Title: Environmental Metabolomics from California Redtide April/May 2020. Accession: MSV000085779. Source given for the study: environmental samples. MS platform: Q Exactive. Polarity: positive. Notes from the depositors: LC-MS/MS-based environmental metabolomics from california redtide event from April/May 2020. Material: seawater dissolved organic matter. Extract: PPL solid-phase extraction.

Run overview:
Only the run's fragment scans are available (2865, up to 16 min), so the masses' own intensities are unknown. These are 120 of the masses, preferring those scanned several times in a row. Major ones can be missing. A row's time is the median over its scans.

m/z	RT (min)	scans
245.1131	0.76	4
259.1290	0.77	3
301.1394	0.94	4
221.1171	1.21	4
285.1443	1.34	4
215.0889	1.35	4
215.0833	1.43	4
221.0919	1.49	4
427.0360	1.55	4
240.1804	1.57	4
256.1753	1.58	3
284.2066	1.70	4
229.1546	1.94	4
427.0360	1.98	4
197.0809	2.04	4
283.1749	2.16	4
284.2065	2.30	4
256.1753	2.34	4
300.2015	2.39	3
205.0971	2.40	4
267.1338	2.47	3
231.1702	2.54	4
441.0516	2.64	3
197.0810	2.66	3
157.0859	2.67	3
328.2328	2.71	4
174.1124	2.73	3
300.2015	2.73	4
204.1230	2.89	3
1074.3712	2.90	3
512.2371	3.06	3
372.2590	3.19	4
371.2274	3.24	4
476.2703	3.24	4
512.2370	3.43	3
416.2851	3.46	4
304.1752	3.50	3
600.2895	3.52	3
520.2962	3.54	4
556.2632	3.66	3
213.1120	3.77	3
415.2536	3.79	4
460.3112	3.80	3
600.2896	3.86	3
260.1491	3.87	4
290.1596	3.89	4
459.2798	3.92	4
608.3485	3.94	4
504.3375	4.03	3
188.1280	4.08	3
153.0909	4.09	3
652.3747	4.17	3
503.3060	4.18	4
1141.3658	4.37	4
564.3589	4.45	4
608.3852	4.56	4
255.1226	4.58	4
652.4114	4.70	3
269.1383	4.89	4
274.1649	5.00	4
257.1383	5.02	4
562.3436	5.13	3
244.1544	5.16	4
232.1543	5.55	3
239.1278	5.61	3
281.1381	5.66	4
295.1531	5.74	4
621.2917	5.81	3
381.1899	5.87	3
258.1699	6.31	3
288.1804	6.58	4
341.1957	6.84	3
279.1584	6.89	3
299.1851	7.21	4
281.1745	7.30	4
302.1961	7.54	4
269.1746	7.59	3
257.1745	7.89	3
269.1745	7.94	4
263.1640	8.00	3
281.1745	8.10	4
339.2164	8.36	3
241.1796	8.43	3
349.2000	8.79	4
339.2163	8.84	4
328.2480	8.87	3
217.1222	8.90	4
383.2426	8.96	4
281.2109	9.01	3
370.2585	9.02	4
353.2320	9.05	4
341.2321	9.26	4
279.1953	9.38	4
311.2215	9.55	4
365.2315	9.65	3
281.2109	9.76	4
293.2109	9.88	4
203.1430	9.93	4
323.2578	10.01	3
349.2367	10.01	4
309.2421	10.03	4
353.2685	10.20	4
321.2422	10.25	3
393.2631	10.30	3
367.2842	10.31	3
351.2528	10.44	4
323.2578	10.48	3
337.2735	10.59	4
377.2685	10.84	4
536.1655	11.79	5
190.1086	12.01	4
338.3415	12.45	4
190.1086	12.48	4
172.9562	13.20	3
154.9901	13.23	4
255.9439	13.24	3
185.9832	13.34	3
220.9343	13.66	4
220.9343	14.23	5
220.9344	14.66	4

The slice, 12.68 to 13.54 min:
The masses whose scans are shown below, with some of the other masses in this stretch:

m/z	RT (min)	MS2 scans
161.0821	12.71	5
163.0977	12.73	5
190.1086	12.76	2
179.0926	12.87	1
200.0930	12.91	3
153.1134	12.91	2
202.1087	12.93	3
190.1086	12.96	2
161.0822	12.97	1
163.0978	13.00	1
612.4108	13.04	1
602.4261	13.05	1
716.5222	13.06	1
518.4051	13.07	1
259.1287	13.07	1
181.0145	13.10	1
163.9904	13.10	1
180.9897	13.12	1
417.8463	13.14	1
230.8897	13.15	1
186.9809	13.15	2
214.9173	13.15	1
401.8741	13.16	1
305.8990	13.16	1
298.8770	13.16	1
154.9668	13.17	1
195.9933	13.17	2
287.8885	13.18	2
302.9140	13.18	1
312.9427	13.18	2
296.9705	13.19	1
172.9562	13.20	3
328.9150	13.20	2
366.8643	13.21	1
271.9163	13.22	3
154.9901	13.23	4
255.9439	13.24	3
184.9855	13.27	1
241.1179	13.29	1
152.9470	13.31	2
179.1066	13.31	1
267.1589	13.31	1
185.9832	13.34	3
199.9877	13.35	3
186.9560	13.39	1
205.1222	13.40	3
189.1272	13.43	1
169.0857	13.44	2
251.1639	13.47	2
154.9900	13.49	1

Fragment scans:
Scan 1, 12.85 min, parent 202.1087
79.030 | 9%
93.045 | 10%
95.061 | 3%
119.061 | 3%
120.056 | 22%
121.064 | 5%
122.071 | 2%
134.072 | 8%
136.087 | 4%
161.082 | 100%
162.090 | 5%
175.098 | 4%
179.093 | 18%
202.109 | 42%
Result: The ion is C10H12N5+. Confidence 0.99.
Assigned peaks:
  202.109 = C10H12N5+ precursor
  175.098 = C9H11N4+ (HCN lost)
  161.082 = C8H9N4+ (C2H3N lost)
  134.072 = C7H8N3+ (C3H4N2 lost)
  120.056 = C6H6N3+ (C4H6N2 lost)
  93.045 = C5H5N2+
  79.030 = C4H3N2+

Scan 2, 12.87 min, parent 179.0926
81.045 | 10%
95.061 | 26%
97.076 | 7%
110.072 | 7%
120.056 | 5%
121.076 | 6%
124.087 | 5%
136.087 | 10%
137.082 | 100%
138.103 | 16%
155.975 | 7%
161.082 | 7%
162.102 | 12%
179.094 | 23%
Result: Likely formula C8H10N4O ([M+H]+, ion C8H11N4O+). Confidence 0.80.
Assigned peaks:
  179.094 = C8H11N4O+ precursor
  161.082 = C8H9N4+ (H2O lost)
  137.082 = C6H9N4+ (C2H2O lost)
  136.087 = C7H10N3+ (HNCO lost)
  124.087 = C6H10N3+ (C2HNO lost)
  121.076 = C7H9N2+ (CH2N2O lost)
  120.056 = C6H6N3+ (C2H5NO lost)
  110.072 = C5H8N3+ (C3H3NO lost)
  97.076 = C5H9N2+ (C3H2N2O lost)
  95.061 = C5H7N2+ (C3H4N2O lost)
  81.045 = C4H5N2+ (C4H6N2O lost)

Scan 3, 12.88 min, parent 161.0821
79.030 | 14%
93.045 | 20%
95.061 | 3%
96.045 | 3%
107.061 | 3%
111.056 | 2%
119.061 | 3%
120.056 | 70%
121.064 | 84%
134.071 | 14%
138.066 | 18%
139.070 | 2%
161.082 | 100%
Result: The ion is C8H9N4+. Confidence 1.00.
Assigned peaks:
  161.082 = C8H9N4+ precursor
  134.071 = C7H8N3+ (HCN lost)
  121.064 = C6H7N3+•
  120.056 = C6H6N3+ (C2H3N lost)
  107.061 = C6H7N2+ (C2H2N2 lost)
  93.045 = C5H5N2+ (C3H4N2 lost)
  79.030 = C4H3N2+ (C4H6N2 lost)

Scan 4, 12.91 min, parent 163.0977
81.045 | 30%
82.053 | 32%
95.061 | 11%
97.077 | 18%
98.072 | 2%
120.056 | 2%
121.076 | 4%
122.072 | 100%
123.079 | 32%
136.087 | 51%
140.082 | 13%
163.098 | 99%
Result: The ion is C8H11N4+. Confidence 1.00.
Assigned peaks:
  163.098 = C8H11N4+ precursor
  136.087 = C7H10N3+ (HCN lost)
  122.072 = C6H8N3+ (C2H3N lost)
  121.076 = C7H9N2+ (CH2N2 lost)
  97.077 = C5H9N2+ (C3H2N2 lost)
  95.061 = C5H7N2+ (C3H4N2 lost)
  81.045 = C4H5N2+ (C4H6N2 lost)

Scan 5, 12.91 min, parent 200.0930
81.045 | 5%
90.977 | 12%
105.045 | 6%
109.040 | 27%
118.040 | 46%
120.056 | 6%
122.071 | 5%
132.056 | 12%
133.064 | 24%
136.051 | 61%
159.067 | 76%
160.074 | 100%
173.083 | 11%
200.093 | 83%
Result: The ion is C10H10N5+. Confidence 0.93.
Assigned peaks:
  200.093 = C10H10N5+ precursor
  173.083 = C9H9N4+ (HCN lost)
  160.074 = C8H8N4+•
  159.067 = C8H7N4+ (C2H3N lost)
  133.064 = C7H7N3+•
  132.056 = C7H6N3+ (C3H4N2 lost)
  122.071 = C6H8N3+ (C4H2N2 lost)
  120.056 = C6H6N3+ (C4H4N2 lost)
  118.040 = C6H4N3+ (C4H6N2 lost)
  105.045 = C6H5N2+ (C4H5N3 lost)
  81.045 = C4H5N2+

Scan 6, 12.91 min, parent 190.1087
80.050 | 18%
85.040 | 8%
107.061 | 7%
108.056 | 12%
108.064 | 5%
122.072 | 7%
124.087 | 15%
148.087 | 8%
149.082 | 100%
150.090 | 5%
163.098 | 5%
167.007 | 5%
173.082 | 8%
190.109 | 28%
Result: The ion is C9H12N5+. Confidence 0.99.
Assigned peaks:
  190.109 = C9H12N5+ precursor
  173.082 = C9H9N4+ (NH3 lost)
  163.098 = C8H11N4+ (HCN lost)
  149.082 = C7H9N4+ (C2H3N lost)
  148.087 = C8H10N3+ (CH2N2 lost)
  124.087 = C6H10N3+ (C3H2N2 lost)
  122.072 = C6H8N3+ (C3H4N2 lost)
  108.056 = C5H6N3+ (C4H6N2 lost)
  107.061 = C6H7N2+ (C3H5N3 lost)
  80.050 = C5H6N+

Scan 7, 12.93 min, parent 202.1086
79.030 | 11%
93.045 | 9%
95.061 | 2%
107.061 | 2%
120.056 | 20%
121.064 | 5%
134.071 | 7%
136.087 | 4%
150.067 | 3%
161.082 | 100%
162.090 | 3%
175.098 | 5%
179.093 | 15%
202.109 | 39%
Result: The ion is C10H12N5+. Confidence 0.99.
Assigned peaks:
  202.109 = C10H12N5+ precursor
  175.098 = C9H11N4+ (HCN lost)
  161.082 = C8H9N4+ (C2H3N lost)
  134.071 = C7H8N3+ (C3H4N2 lost)
  120.056 = C6H6N3+ (C4H6N2 lost)
  93.045 = C5H5N2+
  79.030 = C4H3N2+

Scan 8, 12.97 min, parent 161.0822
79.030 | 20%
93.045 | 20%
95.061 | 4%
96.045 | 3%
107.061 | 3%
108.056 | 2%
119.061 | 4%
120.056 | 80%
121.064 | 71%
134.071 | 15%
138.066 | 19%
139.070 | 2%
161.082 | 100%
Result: The ion is C8H9N4+. Confidence 1.00.
Assigned peaks:
  161.082 = C8H9N4+ precursor
  134.071 = C7H8N3+ (HCN lost)
  121.064 = C6H7N3+•
  120.056 = C6H6N3+ (C2H3N lost)
  119.061 = C7H7N2+ (CH2N2 lost)
  107.061 = C6H7N2+ (C2H2N2 lost)
  95.061 = C5H7N2+ (C3H2N2 lost)
  93.045 = C5H5N2+ (C3H4N2 lost)
  79.030 = C4H3N2+ (C4H6N2 lost)

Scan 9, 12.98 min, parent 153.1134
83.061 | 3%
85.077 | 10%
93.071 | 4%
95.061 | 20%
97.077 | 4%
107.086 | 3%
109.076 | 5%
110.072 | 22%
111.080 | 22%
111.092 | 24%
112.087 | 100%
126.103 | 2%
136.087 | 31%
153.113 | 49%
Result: The ion is C7H13N4+. Confidence 1.00.
Assigned peaks:
  153.113 = C7H13N4+ precursor
  136.087 = C7H10N3+ (NH3 lost)
  112.087 = C5H10N3+ (C2H3N lost)
  111.092 = C6H11N2+ (CH2N2 lost)
  110.072 = C5H8N3+ (C2H5N lost)
  109.076 = C6H9N2+ (CH4N2 lost)
  95.061 = C5H7N2+ (C2H6N2 lost)
  85.077 = C4H9N2+ (C3H4N2 lost)

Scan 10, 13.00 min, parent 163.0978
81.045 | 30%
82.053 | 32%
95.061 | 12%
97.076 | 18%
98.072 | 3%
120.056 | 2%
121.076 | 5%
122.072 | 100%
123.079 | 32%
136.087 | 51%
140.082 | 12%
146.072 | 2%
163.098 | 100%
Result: The ion is C8H11N4+. Confidence 1.00.
Assigned peaks:
  163.098 = C8H11N4+ precursor
  136.087 = C7H10N3+ (HCN lost)
  122.072 = C6H8N3+ (C2H3N lost)
  121.076 = C7H9N2+ (CH2N2 lost)
  97.076 = C5H9N2+ (C3H2N2 lost)
  95.061 = C5H7N2+ (C3H4N2 lost)
  81.045 = C4H5N2+ (C4H6N2 lost)

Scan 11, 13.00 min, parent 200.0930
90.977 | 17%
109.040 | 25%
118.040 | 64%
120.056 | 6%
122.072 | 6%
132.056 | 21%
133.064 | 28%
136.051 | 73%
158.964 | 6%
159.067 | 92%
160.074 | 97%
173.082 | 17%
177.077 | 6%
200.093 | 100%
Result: The ion is C10H10N5+. Confidence 0.93.
Assigned peaks:
  200.093 = C10H10N5+ precursor
  173.082 = C9H9N4+ (HCN lost)
  160.074 = C8H8N4+•
  159.067 = C8H7N4+ (C2H3N lost)
  133.064 = C7H7N3+•
  132.056 = C7H6N3+ (C3H4N2 lost)
  122.072 = C6H8N3+ (C4H2N2 lost)
  120.056 = C6H6N3+ (C4H4N2 lost)
  118.040 = C6H4N3+ (C4H6N2 lost)

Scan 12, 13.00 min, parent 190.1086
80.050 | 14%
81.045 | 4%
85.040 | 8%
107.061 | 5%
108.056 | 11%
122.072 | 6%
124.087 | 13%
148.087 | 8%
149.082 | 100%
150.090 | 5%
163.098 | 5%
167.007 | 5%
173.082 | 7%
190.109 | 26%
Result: The ion is C9H12N5+. Confidence 0.99.
Assigned peaks:
  190.109 = C9H12N5+ precursor
  163.098 = C8H11N4+ (HCN lost)
  149.082 = C7H9N4+ (C2H3N lost)
  148.087 = C8H10N3+ (CH2N2 lost)
  124.087 = C6H10N3+ (C3H2N2 lost)
  122.072 = C6H8N3+ (C3H4N2 lost)
  108.056 = C5H6N3+ (C4H6N2 lost)
  107.061 = C6H7N2+ (C3H5N3 lost)
  81.045 = C4H5N2+
  80.050 = C5H6N+

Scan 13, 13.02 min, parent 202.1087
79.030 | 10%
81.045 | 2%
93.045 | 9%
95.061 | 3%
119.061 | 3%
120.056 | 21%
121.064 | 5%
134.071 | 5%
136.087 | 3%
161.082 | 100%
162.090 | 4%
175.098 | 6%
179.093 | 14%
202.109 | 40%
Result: The ion is C10H12N5+. Confidence 0.99.
Assigned peaks:
  202.109 = C10H12N5+ precursor
  175.098 = C9H11N4+ (HCN lost)
  161.082 = C8H9N4+ (C2H3N lost)
  134.071 = C7H8N3+ (C3H4N2 lost)
  120.056 = C6H6N3+ (C4H6N2 lost)
  93.045 = C5H5N2+
  79.030 = C4H3N2+

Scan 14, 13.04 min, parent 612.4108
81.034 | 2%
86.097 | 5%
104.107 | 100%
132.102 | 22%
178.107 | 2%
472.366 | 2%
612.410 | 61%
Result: Small ions: 132.102 C6H14NO2+, 104.107 C5H14NO+. Possible markers: 104.107 (choline). Candidate ion formulas, none certain: C33H58NO9+, score 0.76.

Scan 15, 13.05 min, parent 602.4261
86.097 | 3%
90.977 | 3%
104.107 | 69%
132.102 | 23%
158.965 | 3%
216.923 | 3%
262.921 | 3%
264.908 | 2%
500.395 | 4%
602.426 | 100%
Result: Small ions: 132.102 C6H14NO2+, 104.107 C5H14NO+. Possible markers: 104.107 (choline). Candidate ion formulas, none certain: C32H60NO9+, score 0.80.

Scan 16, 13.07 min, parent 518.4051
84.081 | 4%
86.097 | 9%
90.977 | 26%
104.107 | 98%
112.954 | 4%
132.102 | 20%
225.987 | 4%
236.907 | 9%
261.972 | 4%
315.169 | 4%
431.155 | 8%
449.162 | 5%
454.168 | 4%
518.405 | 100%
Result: Tentatively LDGCC 18:0, CCCCCCCCCCCCCCCCCC(=O)OCC(O)COC(OCC[N+](C)(C)C)C(=O)[O-] or a related isomer (C28H55NO7, [M+H]+). Confidence 0.63.
Assigned peaks:
  518.405 = C28H56NO7+ precursor
  132.102 = C6H14NO2+
  104.107 = C5H14NO+
  86.097 = C5H12N+
  84.081 = C5H10N+
Ranked candidates for C28H55NO7 [M+H]+:
  LDGCC 18:0, CCCCCCCCCCCCCCCCCC(=O)OCC(O)COC(OCC[N+](C)(C)C)C(=O)[O-] 0.24
  other 0.76

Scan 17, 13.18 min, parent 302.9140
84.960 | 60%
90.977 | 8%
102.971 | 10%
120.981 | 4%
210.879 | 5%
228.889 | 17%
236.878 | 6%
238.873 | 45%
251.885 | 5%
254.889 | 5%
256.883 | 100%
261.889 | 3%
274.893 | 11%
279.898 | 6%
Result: Reads as inorganic or metal-containing ion. Confidence 0.80.

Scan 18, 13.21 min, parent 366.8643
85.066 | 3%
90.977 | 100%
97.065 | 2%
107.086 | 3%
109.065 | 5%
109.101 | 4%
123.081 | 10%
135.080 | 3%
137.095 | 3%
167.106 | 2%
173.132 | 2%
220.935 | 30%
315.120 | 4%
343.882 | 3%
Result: Reads as inorganic or metal-containing ion. Confidence 0.80.

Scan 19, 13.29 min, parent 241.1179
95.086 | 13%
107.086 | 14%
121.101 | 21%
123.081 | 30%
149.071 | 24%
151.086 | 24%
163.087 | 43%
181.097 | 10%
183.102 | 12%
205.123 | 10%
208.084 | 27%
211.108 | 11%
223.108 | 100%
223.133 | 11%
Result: Likely formula C11H16N2O4 ([M+H]+, ion C11H17N2O4+). Confidence 0.97.
Assigned peaks:
  223.108 = C11H15N2O3+ (H2O lost)
  211.108 = C10H15N2O3+ (CH2O lost)
  208.084 = C10H12N2O3+•
  183.102 = C10H15O3+ (CH2N2O lost)
  181.097 = C9H13N2O2+ (C2H4O2 lost)
  163.087 = C9H11N2O+ (C2H6O3 lost)
  151.086 = C8H11N2O+ (C3H6O3 lost)
  149.071 = C8H9N2O+ (C3H8O3 lost)
  107.086 = C8H11+
  95.086 = C7H11+

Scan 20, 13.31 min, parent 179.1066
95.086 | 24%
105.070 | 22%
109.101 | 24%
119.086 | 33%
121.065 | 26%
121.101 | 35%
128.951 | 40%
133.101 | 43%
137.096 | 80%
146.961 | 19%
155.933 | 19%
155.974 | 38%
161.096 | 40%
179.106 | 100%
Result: The ion is C11H15O2+. Possibly formed in the source. Confidence 1.00.
Assigned peaks:
  179.106 = C11H15O2+ precursor
  161.096 = C11H13O+ (H2O lost)
  121.065 = C8H9O+ (C3H6O lost)
  119.086 = C9H11+ (C2H4O2 lost)
  109.101 = C8H13+ (C3H2O2 lost)
  105.070 = C8H9+ (C3H6O2 lost)
  95.086 = C7H11+ (C4H4O2 lost)

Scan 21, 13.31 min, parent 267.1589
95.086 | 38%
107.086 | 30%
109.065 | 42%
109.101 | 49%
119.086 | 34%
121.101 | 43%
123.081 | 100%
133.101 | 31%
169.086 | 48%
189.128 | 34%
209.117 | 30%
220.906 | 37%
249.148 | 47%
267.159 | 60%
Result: The ion is C15H23O4+. Confidence 1.00.
Assigned peaks:
  267.159 = C15H23O4+ precursor
  249.148 = C15H21O3+ (H2O lost)
  209.117 = C12H17O3+ (C3H6O lost)
  189.128 = C13H17O+ (C2H6O3 lost)
  169.086 = C9H13O3+ (C6H10O lost)
  119.086 = C9H11+
  109.101 = C8H13+
  109.065 = C7H9O+
  107.086 = C8H11+
  95.086 = C7H11+

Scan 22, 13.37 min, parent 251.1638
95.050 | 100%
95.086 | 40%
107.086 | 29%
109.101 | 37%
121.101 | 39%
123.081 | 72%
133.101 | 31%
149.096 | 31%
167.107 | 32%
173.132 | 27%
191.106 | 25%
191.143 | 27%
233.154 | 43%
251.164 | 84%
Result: The ion is best explained as C15H23O3+.
Assigned peaks:
  251.164 = C15H23O3+ precursor
  233.154 = C15H21O2+ (H2O lost)
  191.143 = C13H19O+ (C2H4O2 lost)
  173.132 = C13H17+ (C2H6O3 lost)
  167.107 = C10H15O2+ (C5H8O lost)
  109.101 = C8H13+
  107.086 = C8H11+
  95.086 = C7H11+
  95.050 = C6H7O+

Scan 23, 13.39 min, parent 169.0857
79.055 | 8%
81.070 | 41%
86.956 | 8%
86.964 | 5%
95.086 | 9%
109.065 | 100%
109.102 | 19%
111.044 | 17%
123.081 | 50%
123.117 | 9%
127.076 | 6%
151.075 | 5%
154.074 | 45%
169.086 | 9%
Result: Likely formula C9H12O3 ([M+H]+, ion C9H13O3+). Confidence 0.90.
Assigned peaks:
  169.086 = C9H13O3+ precursor
  151.075 = C9H11O2+ (H2O lost)
  127.076 = C7H11O2+ (C2H2O lost)
  111.044 = C6H7O2+ (C3H6O lost)
  109.065 = C7H9O+ (C2H4O2 lost)
  95.086 = C7H11+ (C2H2O3 lost)
  81.070 = C6H9+ (C3H4O3 lost)
  79.055 = C6H7+ (C3H6O3 lost)
Ranked candidates for C9H12O3 [M+H]+:
  3-methyl-2-(3-oxobutyl)-2H-furan-5-one, CC(=O)CCC1OC(=O)C=C1C 0.11
  3,5-dimethyl-5-(2-oxopropyl)furan-2-one, CC(=O)CC1(C)C=C(C)C(=O)O1 0.10
  CC(=O)CCC1=C(C)COC1=O (in silico) 0.05
  other 0.74

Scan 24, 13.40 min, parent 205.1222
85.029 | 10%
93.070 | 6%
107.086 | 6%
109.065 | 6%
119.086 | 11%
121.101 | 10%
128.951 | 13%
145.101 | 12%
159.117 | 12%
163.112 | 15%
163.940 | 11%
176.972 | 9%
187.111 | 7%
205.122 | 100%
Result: The ion is C13H17O2+. Confidence 0.99.
Assigned peaks:
  205.122 = C13H17O2+ precursor
  187.111 = C13H15O+ (H2O lost)
  163.112 = C11H15O+ (C2H2O lost)
  159.117 = C12H15+ (CH2O2 lost)
  145.101 = C11H13+ (C2H4O2 lost)
  119.086 = C9H11+ (C4H6O2 lost)
  109.065 = C7H9O+ (C6H8O lost)
  107.086 = C8H11+ (C5H6O2 lost)
  93.070 = C7H9+
  85.029 = C4H5O2+

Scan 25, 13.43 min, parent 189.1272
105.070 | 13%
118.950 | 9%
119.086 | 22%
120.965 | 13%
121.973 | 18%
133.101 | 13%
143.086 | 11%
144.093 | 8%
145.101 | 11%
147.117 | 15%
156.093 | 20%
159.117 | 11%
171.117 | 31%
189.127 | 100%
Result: The ion is C13H17O+. Confidence 0.99.
Assigned peaks:
  189.127 = C13H17O+ precursor
  171.117 = C13H15+ (H2O lost)
  159.117 = C12H15+ (CH2O lost)
  156.093 = C12H12+•
  145.101 = C11H13+ (C2H4O lost)
  143.086 = C11H11+ (C2H6O lost)
  119.086 = C9H11+ (C4H6O lost)
  105.070 = C8H9+ (C5H8O lost)

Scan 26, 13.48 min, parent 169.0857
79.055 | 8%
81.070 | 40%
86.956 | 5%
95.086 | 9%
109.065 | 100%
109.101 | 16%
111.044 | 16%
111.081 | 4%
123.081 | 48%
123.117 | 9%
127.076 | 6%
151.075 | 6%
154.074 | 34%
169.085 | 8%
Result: The ion is C9H13O3+. Confidence 1.00.
Assigned peaks:
  169.085 = C9H13O3+ precursor
  151.075 = C9H11O2+ (H2O lost)
  127.076 = C7H11O2+ (C2H2O lost)
  111.081 = C7H11O+ (C2H2O2 lost)
  111.044 = C6H7O2+ (C3H6O lost)
  109.065 = C7H9O+ (C2H4O2 lost)
  95.086 = C7H11+ (C2H2O3 lost)
  81.070 = C6H9+ (C3H4O3 lost)
  79.055 = C6H7+ (C3H6O3 lost)

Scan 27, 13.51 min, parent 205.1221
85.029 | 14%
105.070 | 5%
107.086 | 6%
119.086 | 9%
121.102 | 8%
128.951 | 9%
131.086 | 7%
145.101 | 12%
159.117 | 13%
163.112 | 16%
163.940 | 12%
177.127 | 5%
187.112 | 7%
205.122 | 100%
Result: The ion is C13H17O2+. Confidence 0.99.
Assigned peaks:
  205.122 = C13H17O2+ precursor
  187.112 = C13H15O+ (H2O lost)
  177.127 = C12H17O+ (CO lost)
  163.112 = C11H15O+ (C2H2O lost)
  159.117 = C12H15+ (CH2O2 lost)
  145.101 = C11H13+ (C2H4O2 lost)
  131.086 = C10H11+ (C3H6O2 lost)
  119.086 = C9H11+ (C4H6O2 lost)
  107.086 = C8H11+ (C5H6O2 lost)
  105.070 = C8H9+
  85.029 = C4H5O2+

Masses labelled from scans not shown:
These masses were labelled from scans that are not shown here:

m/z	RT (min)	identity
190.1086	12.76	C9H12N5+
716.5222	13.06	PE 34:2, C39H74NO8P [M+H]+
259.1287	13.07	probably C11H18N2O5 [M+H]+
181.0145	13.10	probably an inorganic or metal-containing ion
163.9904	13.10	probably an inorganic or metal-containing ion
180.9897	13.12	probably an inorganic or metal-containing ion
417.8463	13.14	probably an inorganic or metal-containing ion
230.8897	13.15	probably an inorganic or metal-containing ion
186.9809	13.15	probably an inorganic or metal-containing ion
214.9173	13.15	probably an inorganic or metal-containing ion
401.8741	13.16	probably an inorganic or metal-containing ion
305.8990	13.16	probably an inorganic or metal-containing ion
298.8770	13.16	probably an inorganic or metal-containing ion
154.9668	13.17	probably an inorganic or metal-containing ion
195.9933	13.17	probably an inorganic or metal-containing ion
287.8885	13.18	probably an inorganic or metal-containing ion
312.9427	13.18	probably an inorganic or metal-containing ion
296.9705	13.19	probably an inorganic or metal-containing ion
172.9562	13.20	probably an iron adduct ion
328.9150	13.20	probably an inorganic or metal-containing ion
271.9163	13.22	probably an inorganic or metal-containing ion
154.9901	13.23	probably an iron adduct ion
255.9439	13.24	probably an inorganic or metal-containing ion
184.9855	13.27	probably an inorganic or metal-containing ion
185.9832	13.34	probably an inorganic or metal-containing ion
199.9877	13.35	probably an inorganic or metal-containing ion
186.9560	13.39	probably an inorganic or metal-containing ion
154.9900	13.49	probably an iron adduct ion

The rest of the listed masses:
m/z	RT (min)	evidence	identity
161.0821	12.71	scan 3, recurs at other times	C8H9N4+ (perhaps background, or a peak's tail)
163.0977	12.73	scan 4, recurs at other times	C8H11N4+ (perhaps background, or a peak's tail)
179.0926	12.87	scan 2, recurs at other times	probably C8H10N4O [M+H]+ (perhaps background, or a peak's tail)
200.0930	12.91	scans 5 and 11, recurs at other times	C10H10N5+ (perhaps background, or a peak's tail)
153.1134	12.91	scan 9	C7H13N4+
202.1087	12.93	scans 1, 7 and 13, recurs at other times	C10H12N5+ (perhaps background, or a peak's tail)
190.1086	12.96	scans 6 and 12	C9H12N5+
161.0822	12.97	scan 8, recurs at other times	C8H9N4+ (perhaps background, or a peak's tail)
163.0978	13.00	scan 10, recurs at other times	C8H11N4+ (perhaps background, or a peak's tail)
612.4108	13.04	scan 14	unlabelled
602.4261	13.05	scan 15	unlabelled
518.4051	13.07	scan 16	tentatively LDGCC 18:0 or an isomer, C28H55NO7 [M+H]+
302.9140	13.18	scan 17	probably an inorganic or metal-containing ion
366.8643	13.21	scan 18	probably an inorganic or metal-containing ion
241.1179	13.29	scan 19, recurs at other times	probably C11H16N2O4 [M+H]+ (perhaps background, or a peak's tail)
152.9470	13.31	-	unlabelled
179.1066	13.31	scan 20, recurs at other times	C11H15O2+ (perhaps background, or a peak's tail)
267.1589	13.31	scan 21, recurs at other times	C15H23O4+ (perhaps background, or a peak's tail)
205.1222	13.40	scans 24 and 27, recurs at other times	C13H17O2+ (perhaps background, or a peak's tail)
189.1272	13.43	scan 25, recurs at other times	C13H17O+ (perhaps background, or a peak's tail)
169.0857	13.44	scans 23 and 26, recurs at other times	probably C9H12O3 [M+H]+ (perhaps background, or a peak's tail)
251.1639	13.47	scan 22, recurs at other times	C15H23O3+ (perhaps background, or a peak's tail)